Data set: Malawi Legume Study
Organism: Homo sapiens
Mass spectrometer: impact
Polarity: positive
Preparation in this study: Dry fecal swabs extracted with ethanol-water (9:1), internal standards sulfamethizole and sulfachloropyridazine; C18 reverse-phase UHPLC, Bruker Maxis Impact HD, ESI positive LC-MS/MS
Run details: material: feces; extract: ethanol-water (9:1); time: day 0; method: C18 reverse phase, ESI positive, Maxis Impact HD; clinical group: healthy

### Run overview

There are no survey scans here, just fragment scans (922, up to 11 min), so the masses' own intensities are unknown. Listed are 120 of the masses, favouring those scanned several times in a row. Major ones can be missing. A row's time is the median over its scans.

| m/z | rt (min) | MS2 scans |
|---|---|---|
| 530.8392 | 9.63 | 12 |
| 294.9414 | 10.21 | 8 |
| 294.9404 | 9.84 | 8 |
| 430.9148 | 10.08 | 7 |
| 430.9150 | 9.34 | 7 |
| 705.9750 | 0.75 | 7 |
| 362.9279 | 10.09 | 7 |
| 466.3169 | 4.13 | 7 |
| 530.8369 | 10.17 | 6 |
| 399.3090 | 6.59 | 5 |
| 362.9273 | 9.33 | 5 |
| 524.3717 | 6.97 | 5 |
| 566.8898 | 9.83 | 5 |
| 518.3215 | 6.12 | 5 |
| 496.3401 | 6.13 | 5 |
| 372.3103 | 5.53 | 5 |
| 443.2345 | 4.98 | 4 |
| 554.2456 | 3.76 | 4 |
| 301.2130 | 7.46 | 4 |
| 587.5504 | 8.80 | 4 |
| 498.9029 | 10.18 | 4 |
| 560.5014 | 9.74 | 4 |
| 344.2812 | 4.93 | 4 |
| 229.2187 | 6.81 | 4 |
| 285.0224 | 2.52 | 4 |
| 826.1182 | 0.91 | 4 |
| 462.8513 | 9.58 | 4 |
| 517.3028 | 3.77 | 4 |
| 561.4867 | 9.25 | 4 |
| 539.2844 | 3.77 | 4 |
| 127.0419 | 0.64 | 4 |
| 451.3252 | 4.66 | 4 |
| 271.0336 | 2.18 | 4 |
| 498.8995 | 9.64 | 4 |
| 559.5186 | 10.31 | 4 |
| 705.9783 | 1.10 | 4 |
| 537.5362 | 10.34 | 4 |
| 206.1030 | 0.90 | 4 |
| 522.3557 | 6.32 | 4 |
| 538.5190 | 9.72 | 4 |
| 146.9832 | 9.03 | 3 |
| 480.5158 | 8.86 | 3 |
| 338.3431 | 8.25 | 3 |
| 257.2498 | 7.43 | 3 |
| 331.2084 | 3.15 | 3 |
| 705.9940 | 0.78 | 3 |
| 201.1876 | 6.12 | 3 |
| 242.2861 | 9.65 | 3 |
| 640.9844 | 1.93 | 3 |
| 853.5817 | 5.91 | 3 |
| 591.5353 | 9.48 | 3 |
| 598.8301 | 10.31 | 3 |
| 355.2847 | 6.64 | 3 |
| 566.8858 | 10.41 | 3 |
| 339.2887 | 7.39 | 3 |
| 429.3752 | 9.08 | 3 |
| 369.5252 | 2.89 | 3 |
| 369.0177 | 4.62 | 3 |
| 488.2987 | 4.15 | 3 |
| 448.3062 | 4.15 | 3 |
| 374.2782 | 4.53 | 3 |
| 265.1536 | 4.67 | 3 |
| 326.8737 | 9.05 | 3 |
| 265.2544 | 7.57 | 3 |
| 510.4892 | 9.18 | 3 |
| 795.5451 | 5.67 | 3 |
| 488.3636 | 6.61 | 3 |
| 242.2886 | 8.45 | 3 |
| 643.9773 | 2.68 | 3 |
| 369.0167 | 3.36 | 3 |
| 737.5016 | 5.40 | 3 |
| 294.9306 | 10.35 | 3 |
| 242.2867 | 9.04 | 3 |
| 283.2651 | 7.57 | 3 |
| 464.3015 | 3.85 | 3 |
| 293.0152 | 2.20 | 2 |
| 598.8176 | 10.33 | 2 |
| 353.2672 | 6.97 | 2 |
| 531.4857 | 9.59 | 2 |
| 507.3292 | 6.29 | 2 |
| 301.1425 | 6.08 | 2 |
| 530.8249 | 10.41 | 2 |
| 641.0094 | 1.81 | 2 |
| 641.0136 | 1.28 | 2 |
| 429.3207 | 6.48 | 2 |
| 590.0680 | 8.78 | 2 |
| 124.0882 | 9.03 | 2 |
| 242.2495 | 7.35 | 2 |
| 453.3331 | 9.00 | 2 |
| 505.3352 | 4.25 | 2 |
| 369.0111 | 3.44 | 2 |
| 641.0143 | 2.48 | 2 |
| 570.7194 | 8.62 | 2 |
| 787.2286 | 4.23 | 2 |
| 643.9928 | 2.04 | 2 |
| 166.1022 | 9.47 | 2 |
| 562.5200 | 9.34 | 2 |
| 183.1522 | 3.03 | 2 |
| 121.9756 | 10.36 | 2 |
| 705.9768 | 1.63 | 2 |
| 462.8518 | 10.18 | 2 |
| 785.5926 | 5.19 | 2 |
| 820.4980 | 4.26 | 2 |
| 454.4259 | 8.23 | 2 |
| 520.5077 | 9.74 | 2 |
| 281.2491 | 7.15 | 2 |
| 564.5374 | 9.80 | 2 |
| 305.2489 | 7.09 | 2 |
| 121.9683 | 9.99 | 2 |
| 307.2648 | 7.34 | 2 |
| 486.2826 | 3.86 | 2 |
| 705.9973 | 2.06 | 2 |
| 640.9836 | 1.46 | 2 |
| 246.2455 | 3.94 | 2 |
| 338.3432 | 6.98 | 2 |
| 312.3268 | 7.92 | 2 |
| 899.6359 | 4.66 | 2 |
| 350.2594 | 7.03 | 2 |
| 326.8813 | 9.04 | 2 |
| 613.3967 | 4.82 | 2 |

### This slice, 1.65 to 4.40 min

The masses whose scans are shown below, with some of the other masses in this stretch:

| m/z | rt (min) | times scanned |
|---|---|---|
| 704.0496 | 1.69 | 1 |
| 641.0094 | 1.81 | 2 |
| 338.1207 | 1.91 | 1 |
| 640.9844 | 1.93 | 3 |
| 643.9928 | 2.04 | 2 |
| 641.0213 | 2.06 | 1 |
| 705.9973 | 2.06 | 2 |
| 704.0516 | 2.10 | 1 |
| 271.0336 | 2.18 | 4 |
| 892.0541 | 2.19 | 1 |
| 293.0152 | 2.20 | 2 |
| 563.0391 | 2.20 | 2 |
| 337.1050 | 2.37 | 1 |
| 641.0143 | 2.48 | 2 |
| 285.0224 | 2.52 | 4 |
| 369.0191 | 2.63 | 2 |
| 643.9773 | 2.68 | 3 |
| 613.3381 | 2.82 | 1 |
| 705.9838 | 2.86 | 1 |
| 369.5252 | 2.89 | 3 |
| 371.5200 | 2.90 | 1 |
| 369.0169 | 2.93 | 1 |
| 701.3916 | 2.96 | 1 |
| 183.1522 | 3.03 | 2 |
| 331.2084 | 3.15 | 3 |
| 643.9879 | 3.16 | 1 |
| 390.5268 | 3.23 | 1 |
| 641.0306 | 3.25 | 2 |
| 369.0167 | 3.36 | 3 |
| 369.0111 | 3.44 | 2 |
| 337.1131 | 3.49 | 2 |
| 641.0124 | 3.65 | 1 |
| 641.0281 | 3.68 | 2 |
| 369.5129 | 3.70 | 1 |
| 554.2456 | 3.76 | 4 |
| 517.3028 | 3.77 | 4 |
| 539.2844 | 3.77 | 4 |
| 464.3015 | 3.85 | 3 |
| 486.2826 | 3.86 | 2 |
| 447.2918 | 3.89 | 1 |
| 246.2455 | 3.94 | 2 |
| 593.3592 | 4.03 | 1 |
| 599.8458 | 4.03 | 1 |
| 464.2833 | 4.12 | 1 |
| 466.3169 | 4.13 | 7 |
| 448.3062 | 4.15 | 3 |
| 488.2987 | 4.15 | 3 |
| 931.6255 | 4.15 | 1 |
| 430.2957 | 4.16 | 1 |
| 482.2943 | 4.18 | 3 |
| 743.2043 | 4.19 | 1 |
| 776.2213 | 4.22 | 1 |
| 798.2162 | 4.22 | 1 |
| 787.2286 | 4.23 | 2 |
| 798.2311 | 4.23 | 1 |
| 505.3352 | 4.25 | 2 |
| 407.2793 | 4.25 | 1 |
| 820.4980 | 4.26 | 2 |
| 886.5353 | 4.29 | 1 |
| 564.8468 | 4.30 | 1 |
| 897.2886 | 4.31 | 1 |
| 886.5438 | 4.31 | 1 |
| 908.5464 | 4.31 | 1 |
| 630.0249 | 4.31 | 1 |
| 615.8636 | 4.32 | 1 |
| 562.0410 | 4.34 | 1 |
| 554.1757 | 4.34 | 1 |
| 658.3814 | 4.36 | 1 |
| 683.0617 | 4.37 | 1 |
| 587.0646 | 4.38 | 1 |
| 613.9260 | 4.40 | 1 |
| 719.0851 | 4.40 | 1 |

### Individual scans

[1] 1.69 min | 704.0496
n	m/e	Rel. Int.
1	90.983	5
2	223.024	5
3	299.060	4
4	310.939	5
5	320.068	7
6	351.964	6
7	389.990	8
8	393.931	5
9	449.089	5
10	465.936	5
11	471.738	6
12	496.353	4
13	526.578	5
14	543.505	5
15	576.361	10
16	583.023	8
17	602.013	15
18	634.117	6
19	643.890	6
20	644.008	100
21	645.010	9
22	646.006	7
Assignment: C18H21F3N3O23+ fits the precursor's mass; [M+H]+ of C18H20F3N3O23. Structure not assigned.
Peaks: m/z 90.983 C2FO3+; m/z 646.006 C15H15F3N3O22+ (C3H6O lost)

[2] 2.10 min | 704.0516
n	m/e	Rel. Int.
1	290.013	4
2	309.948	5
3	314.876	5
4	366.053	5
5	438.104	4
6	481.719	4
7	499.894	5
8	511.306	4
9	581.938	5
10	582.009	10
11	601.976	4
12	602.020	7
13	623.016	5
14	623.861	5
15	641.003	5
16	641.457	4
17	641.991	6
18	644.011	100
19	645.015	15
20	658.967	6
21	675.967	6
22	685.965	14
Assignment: Formula C18H20F3N3O23 ([M+H]+), rings plus double bonds: 9. No structure assigned.
Peaks: m/z 581.938 C9H7F3N3O23+ (C9H14 lost); m/z 641.003 C16H15F2N2O23+ (C2H6FN lost); m/z 644.011 C15H16F2N3O23+ (C3H5F lost)

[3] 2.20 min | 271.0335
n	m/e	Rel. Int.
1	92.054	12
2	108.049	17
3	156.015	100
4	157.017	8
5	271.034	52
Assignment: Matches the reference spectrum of sulfamethizole. Formula C9H10N4O2S2, ion [M+H]+, structure Cc1nnc(NS(=O)(=O)c2ccc(N)cc2)s1. Belongs to Benzene and substituted derivatives.

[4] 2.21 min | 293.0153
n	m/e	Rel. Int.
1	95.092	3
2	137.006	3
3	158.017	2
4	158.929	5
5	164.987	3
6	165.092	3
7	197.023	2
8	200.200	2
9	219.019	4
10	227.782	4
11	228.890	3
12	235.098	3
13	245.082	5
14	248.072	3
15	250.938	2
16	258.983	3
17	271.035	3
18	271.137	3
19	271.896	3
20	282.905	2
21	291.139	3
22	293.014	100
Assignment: Comes out with scan 3, and the two masses fit one molecule, C9H10N4O2S2, as [M+H]+ there and [M+Na]+ here. The ion is then C9H10N4NaO2S2+.

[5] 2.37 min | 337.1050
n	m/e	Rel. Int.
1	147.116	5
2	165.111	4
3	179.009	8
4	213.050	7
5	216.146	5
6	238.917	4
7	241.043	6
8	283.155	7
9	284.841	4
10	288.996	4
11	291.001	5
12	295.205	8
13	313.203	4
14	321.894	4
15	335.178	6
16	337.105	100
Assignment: Best ion formula, uncertain: C18H18NaO5+. This ion alone may not settle the call.

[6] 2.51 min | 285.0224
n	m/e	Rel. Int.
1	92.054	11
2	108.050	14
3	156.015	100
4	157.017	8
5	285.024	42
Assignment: Ion formula C10H10ClN4O2S+; adduct and structure open. A better scan would help confirm this. Much of the strong signal is not assigned to this ion.

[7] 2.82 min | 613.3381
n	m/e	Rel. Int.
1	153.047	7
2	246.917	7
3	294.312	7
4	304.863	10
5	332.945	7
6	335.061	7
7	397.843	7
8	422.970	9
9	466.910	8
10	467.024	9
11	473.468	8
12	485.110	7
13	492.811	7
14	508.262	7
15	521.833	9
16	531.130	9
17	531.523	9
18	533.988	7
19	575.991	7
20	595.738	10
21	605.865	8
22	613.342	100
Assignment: Best ion formula, uncertain: C26H54NaO14+. This ion alone may not settle the call.

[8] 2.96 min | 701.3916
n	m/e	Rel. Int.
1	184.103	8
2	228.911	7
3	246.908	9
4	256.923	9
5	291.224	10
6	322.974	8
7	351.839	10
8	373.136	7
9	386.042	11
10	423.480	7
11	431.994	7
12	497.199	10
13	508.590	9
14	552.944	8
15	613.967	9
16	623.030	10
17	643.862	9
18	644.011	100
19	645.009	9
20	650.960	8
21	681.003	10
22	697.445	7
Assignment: Best ion formula, uncertain: C30H62NaO16+. This ion alone may not settle the call. Much of the strong signal is not assigned to this ion.

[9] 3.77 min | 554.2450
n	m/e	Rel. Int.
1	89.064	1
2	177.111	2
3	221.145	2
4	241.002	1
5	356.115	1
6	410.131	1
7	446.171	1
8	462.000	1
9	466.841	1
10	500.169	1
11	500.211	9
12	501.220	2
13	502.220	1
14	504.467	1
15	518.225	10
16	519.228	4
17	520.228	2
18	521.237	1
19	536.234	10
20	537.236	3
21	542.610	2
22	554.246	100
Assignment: Mass differences fit H2O to 536.234, 2 H2O to 518.225, 3 H2O to 500.211. Formula candidates: C30H34F2N3O5+, score 0.17; C27H35F3N3O6+, score 0.17. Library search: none.

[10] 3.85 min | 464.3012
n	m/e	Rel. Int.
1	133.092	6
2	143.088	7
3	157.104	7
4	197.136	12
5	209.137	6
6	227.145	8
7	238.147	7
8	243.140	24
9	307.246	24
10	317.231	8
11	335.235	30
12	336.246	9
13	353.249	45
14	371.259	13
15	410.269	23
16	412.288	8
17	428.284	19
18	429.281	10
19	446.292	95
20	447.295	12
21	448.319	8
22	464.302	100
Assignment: [M+H]+ of C26H41NO6; a weak lead is 7-oxo-glycodeoxycholate, CC(CCC(=O)NCC(=O)O)C1CCC2C3C(=O)CC4CC(O)CCC4(C)C3CC(O)C12C or something close to it. (p = 0.50). Likely class: Steroids and steroid derivatives.
Peaks: m/z 209.137 C9H21O5+; m/z 243.140 C16H19O2+; m/z 307.246 C16H35O5+ (C10H7NO lost); m/z 317.231 C17H33O5+ (C9H9NO lost); m/z 335.235 C24H31O+; m/z 353.249 C24H33O2+; m/z 371.259 C24H35O3+ (C2H7NO3 lost); m/z 410.269 C26H36NO3+ (3 H2O lost); m/z 446.292 C26H40NO5+ (H2O lost); m/z 464.302 C26H42NO6+ (precursor)
Possible structures for C26H41NO6 [M+H]+ (probability): 7-oxo-glycodeoxycholate, CC(CCC(=O)NCC(=O)O)C1CCC2C3C(=O)CC4CC(O)CCC4(C)C3CC(O)C12C (0.44); something else (0.56)

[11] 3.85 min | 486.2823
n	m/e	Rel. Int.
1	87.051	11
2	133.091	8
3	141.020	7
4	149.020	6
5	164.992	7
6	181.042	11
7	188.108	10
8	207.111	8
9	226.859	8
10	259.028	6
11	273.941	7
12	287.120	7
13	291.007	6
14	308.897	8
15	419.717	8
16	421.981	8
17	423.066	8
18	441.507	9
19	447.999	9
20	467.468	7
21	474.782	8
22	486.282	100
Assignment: Elutes with scan 10, and together they fit one molecule, C26H41NO6, as [M+H]+ there and [M+Na]+ here. So this ion is probably C26H41NNaO6+.

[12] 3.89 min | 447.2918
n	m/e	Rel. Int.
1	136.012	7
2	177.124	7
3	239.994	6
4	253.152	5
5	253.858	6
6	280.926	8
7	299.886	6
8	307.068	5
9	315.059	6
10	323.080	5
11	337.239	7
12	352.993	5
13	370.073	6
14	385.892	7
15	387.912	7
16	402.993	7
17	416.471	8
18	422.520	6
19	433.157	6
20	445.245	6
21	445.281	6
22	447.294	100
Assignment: Best ion formula, uncertain: C21H44NaO8+. This ion alone may not settle the call.

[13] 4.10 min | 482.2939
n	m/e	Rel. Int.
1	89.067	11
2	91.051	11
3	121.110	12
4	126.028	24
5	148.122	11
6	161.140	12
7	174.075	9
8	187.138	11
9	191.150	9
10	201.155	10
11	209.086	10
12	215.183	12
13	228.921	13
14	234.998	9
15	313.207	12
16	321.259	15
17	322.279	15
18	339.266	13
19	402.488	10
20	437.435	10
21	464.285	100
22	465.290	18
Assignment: Mass differences fit H2O to 464.285. No confident formula. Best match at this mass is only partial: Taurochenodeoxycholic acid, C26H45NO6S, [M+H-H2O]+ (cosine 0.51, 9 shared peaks).

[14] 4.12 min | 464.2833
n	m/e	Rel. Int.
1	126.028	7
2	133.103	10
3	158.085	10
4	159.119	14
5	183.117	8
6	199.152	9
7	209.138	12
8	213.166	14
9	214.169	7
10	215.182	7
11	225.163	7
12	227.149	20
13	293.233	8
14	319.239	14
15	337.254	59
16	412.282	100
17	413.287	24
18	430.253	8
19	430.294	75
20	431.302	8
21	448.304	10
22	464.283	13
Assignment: Best ion formula, uncertain: C26H42NO4S+. A better scan would help confirm this. (p = 0.89).
Peaks: m/z 183.117 C14H15+; m/z 199.152 C12H23S+; m/z 213.166 C13H25S+; m/z 215.182 C13H27S+; m/z 225.163 C17H21+; m/z 412.282 C26H38NO3+; m/z 430.294 C26H40NO4+ (H2S lost); m/z 464.283 C26H42NO4S+ (precursor)

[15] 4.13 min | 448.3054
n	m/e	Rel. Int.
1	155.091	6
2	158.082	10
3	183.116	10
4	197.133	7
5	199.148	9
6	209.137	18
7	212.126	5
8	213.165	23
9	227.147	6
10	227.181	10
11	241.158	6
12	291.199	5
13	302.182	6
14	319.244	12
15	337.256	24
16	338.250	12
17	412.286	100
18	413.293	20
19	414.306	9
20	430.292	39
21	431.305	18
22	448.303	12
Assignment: Tentatively glycocholic acid, CC(CCC(=O)NCC(=O)O)C1CCC2C3C(O)CC4CC(O)CCC4(C)C3CC(O)C12C (C26H43NO6, [M+H-H2O]+). (p = 0.60). Likely class: Steroids and steroid derivatives.
Peaks: m/z 158.082 C7H12NO3+; m/z 183.116 C14H15+; m/z 197.133 C15H17+; m/z 199.148 C15H19+; m/z 213.165 C16H21+; m/z 227.181 C17H23+; m/z 241.158 C17H21O+; m/z 319.244 C24H31+; m/z 338.250 C23H32NO+; m/z 412.286 C26H38NO3+ (2 H2O lost); m/z 448.303 C26H42NO5+ (precursor)
Possible structures (probability): glycocholic acid, CC(CCC(=O)NCC(=O)O)C1CCC2C3C(O)CC4CC(O)CCC4(C)C3CC(O)C12C as [M+H-H2O]+ (0.60); 7-oxo-glycolithocholate, CC(CCC(=O)NCC(=O)O)C1CCC2C3C(=O)CC4CC(O)CCC4(C)C3CCC12C as [M+H]+ (0.07); something else (0.33)

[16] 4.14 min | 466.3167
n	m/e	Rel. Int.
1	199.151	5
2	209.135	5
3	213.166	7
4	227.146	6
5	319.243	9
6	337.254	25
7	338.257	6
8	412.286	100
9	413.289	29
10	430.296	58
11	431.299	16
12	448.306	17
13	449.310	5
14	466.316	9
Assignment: Elutes with scan 15, and together they fit one molecule, C26H43NO6, as [M+H-H2O]+ there and [M+H]+ here. C26H43NO6, seen as [M+H]+. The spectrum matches glycocholic acid, CC(CCC(=O)NCC(=O)O)C1CCC2C3C(O)CC4CC(O)CCC4(C)C3CC(O)C12C (MSI level 2). (Lipids and lipid-like molecules > Steroids and steroid derivatives).
Peaks: m/z 319.243 C24H31+; m/z 337.254 C24H33O+; m/z 412.286 C26H38NO3+ (3 H2O lost); m/z 430.296 C26H40NO4+ (2 H2O lost); m/z 448.306 C26H42NO5+ (H2O lost); m/z 466.316 C26H44NO6+ (precursor)

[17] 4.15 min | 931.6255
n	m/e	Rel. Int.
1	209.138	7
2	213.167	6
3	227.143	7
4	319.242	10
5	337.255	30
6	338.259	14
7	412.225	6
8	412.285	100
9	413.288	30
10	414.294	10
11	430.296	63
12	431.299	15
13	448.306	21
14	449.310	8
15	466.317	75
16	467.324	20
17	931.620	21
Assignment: Comes out with scan 16, and the two masses fit one molecule, C26H43NO6, as [M+H]+ there and [2M+H]+ here. So this ion is probably C52H87N2O12+.
Peaks: m/z 209.138 C9H21O5+; m/z 227.143 C16H19O+; m/z 319.242 C24H31+; m/z 337.255 C24H33O+; m/z 412.225 C28H30NO2+; m/z 412.285 C26H38NO3+; m/z 430.296 C26H40NO4+; m/z 448.306 C26H42NO5+; m/z 466.317 C26H44NO6+; m/z 931.620 C52H87N2O12+ (precursor)

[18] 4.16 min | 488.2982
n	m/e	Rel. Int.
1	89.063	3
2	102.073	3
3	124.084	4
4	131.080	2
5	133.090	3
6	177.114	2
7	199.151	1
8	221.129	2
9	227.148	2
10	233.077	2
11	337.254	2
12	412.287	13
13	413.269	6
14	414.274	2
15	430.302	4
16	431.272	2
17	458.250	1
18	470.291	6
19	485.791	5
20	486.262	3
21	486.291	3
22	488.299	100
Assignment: Appears at about the same time as scan 16, and the two masses fit one molecule, C26H43NO6, as [M+H]+ there and [M+Na]+ here. [M+Na]+ of C26H43NO6; a weak lead is glycocholic acid, CC(CCC(=O)NCC(=O)O)C1CCC2C3C(O)CC4CC(O)CCC4(C)C3CC(O)C12C or something close to it. (p = 0.59). Likely class: Steroids and steroid derivatives.
Peaks: m/z 233.077 C11H14NaO4+; m/z 337.254 C24H33O+; m/z 412.287 C26H38NO3+; m/z 458.250 C24H37NNaO6+ (C2H6 lost); m/z 470.291 C26H41NNaO5+ (H2O lost); m/z 488.299 C26H43NNaO6+ (precursor)

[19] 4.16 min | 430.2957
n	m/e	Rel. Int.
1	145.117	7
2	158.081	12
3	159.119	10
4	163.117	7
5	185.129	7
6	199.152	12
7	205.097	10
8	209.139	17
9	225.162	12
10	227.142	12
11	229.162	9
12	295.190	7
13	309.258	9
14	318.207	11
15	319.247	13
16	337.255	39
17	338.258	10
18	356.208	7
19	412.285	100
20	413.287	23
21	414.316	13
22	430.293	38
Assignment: Comes out with scan 16, and together they fit one molecule, C26H43NO6, as [M+H]+ there and [M+H-2H2O]+ here. That would make the ion C26H40NO4+.
Peaks: m/z 158.081 C7H12NO3+; m/z 225.162 C17H21+; m/z 227.142 C16H19O+; m/z 295.190 C17H27O4+ (C9H13N lost); m/z 309.258 C23H33+ (C3H7NO4 lost); m/z 318.207 C19H28NO3+ (C7H12O lost); m/z 337.255 C24H33O+ (C2H7NO3 lost); m/z 412.285 C26H38NO3+ (H2O lost); m/z 430.293 C26H40NO4+ (precursor)

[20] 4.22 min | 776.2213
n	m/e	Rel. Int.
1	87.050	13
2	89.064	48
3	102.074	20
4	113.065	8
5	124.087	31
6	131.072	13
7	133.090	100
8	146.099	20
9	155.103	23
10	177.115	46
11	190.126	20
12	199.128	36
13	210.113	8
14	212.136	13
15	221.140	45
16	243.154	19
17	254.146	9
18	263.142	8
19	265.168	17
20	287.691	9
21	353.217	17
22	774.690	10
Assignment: Best ion formula, uncertain: C32H42NO21+. A better scan would help confirm this.

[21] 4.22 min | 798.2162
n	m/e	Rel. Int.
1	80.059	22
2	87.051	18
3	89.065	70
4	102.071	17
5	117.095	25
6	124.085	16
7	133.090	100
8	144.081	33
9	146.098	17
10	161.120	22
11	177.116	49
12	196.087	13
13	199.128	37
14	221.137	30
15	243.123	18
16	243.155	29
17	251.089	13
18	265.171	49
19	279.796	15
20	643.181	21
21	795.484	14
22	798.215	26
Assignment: No confident formula. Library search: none.

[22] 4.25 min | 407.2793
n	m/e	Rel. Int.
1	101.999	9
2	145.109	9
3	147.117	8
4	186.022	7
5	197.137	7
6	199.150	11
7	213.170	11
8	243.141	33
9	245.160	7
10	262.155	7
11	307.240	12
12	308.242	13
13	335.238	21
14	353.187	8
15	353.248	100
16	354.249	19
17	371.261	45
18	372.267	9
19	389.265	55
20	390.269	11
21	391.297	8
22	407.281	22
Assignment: Ion formula C24H39O5+; adduct and structure open. A better scan would help confirm this.

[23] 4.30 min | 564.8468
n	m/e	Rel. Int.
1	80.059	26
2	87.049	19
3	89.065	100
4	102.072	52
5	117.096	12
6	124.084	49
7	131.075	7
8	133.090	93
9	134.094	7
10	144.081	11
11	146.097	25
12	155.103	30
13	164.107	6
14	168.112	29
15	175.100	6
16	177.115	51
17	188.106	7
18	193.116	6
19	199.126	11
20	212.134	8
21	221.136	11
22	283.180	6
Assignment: No confident formula. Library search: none.

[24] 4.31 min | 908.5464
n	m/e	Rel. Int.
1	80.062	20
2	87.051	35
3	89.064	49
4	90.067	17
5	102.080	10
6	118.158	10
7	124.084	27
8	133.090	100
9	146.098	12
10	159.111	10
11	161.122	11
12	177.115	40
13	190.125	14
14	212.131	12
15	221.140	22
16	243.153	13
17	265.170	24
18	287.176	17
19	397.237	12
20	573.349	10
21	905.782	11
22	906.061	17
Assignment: No confident formula. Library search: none.

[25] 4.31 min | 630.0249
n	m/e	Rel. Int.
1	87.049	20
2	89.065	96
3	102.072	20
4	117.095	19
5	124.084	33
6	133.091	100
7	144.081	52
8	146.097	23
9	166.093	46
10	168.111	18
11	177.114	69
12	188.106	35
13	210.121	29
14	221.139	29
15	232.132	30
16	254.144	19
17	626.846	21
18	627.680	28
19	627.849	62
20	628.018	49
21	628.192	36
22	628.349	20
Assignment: No confident formula. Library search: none.

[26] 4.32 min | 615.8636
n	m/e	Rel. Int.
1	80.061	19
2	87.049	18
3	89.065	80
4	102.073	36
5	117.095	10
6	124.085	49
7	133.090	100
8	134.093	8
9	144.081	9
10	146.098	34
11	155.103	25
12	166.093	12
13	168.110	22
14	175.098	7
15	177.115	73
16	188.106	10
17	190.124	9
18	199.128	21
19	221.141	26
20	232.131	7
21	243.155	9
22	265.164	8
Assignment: No confident formula. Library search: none.

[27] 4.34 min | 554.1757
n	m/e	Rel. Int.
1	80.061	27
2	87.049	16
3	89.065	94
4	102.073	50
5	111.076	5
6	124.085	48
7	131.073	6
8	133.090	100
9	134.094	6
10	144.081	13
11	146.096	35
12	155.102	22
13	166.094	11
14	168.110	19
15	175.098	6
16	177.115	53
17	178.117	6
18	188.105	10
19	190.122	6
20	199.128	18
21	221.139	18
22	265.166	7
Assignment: No confident formula. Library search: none.

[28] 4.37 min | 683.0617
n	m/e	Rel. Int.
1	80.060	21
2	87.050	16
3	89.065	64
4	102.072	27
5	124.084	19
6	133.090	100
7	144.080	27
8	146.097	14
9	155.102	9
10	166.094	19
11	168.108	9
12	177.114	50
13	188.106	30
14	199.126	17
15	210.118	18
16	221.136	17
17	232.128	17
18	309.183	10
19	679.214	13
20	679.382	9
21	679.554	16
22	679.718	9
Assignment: No confident formula. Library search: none.

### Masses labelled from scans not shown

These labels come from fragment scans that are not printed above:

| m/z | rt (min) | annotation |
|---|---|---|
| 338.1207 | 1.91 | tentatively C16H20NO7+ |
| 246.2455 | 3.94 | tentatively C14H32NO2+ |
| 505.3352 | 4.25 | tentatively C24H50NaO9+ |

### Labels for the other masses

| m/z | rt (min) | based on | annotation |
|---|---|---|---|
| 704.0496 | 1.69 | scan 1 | probably C18H20F3N3O23 [M+H]+ |
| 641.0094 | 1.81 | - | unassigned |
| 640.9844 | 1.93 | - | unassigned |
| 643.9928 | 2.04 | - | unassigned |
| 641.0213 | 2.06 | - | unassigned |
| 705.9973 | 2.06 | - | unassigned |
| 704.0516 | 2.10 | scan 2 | probably C18H20F3N3O23 [M+H]+ |
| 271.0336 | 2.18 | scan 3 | putatively sulfamethizole, C9H10N4O2S2 [M+H]+, often an added standard |
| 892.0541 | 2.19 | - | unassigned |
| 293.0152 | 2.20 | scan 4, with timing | probably [M+Na]+ of the molecule that gives 271.0336 (putatively sulfamethizole), often an added standard |
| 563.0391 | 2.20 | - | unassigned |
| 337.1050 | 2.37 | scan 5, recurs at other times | tentatively C18H18NaO5+ (perhaps background, or a peak's tail) |
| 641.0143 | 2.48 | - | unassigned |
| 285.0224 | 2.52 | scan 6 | probably C10H10ClN4O2S+ (the spectrum may be mixed) |
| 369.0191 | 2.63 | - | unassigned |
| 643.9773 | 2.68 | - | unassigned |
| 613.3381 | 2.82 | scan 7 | tentatively C26H54NaO14+ |
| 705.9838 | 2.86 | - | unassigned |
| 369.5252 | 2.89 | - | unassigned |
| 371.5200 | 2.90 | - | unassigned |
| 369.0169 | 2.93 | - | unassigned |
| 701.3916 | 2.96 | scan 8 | tentatively C30H62NaO16+ (the spectrum may be mixed) |
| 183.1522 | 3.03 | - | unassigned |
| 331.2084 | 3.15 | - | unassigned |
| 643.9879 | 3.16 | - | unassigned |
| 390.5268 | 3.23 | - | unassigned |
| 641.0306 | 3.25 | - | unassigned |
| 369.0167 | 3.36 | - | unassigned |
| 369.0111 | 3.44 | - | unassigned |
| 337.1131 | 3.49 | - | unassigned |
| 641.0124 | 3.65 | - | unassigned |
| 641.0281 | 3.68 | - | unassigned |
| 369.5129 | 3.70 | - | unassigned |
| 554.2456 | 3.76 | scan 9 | unassigned |
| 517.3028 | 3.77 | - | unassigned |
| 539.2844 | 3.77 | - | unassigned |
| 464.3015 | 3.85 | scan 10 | tentatively 7-oxo-glycodeoxycholate or an isomer, C26H41NO6 [M+H]+ |
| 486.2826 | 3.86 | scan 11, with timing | probably [M+Na]+ of the molecule that gives 464.3015 (tentatively 7-oxo-glycodeoxycholate or an isomer) |
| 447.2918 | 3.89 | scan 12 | tentatively C21H44NaO8+ |
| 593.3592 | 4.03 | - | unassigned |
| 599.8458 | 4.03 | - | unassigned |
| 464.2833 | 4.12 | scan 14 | tentatively C26H42NO4S+ |
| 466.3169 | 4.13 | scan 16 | putatively glycocholic acid, C26H43NO6 [M+H]+ |
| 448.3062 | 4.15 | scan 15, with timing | probably [M+H-H2O]+ of the molecule that gives 466.3169 (putatively glycocholic acid) |
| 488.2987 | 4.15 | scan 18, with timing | probably [M+Na]+ of the molecule that gives 466.3169 (putatively glycocholic acid) |
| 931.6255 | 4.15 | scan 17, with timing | probably [2M+H]+ of the molecule that gives 466.3169 (putatively glycocholic acid) |
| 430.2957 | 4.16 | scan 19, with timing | probably [M+H-2H2O]+ of the molecule that gives 466.3169 (putatively glycocholic acid) |
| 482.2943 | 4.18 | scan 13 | unassigned |
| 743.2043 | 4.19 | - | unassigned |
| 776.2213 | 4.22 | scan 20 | tentatively C32H42NO21+ |
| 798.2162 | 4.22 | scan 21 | unassigned |
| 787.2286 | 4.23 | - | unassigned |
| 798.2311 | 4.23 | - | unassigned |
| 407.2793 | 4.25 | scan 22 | probably C24H39O5+ |
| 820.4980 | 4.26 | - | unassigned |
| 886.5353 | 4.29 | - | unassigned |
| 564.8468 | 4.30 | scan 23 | unassigned |
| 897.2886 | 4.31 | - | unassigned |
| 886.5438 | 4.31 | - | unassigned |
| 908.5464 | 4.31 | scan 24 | unassigned |
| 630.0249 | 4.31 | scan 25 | unassigned |
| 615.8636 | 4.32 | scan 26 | unassigned |
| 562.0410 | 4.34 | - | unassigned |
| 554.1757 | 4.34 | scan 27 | unassigned |
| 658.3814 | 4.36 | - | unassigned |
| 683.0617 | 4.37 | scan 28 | unassigned |
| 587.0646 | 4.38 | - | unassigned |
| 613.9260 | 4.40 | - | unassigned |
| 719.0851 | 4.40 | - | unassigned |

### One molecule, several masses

- At 2.18 min, 2 masses probably come from one molecule, putatively sulfamethizole (C9H10N4O2S2), often an added standard: 271.0336 [M+H]+ and 293.0152 [M+Na]+.
- At 3.85 min, 2 masses probably come from one molecule, tentatively 7-oxo-glycodeoxycholate or an isomer (C26H41NO6): 464.3015 [M+H]+ and 486.2826 [M+Na]+.
- At 4.13 min, 5 masses probably come from one molecule, putatively glycocholic acid (C26H43NO6): 466.3169 [M+H]+, 488.2987 [M+Na]+, 448.3062 [M+H-H2O]+, 430.2957 [M+H-2H2O]+ and 931.6255 [2M+H]+.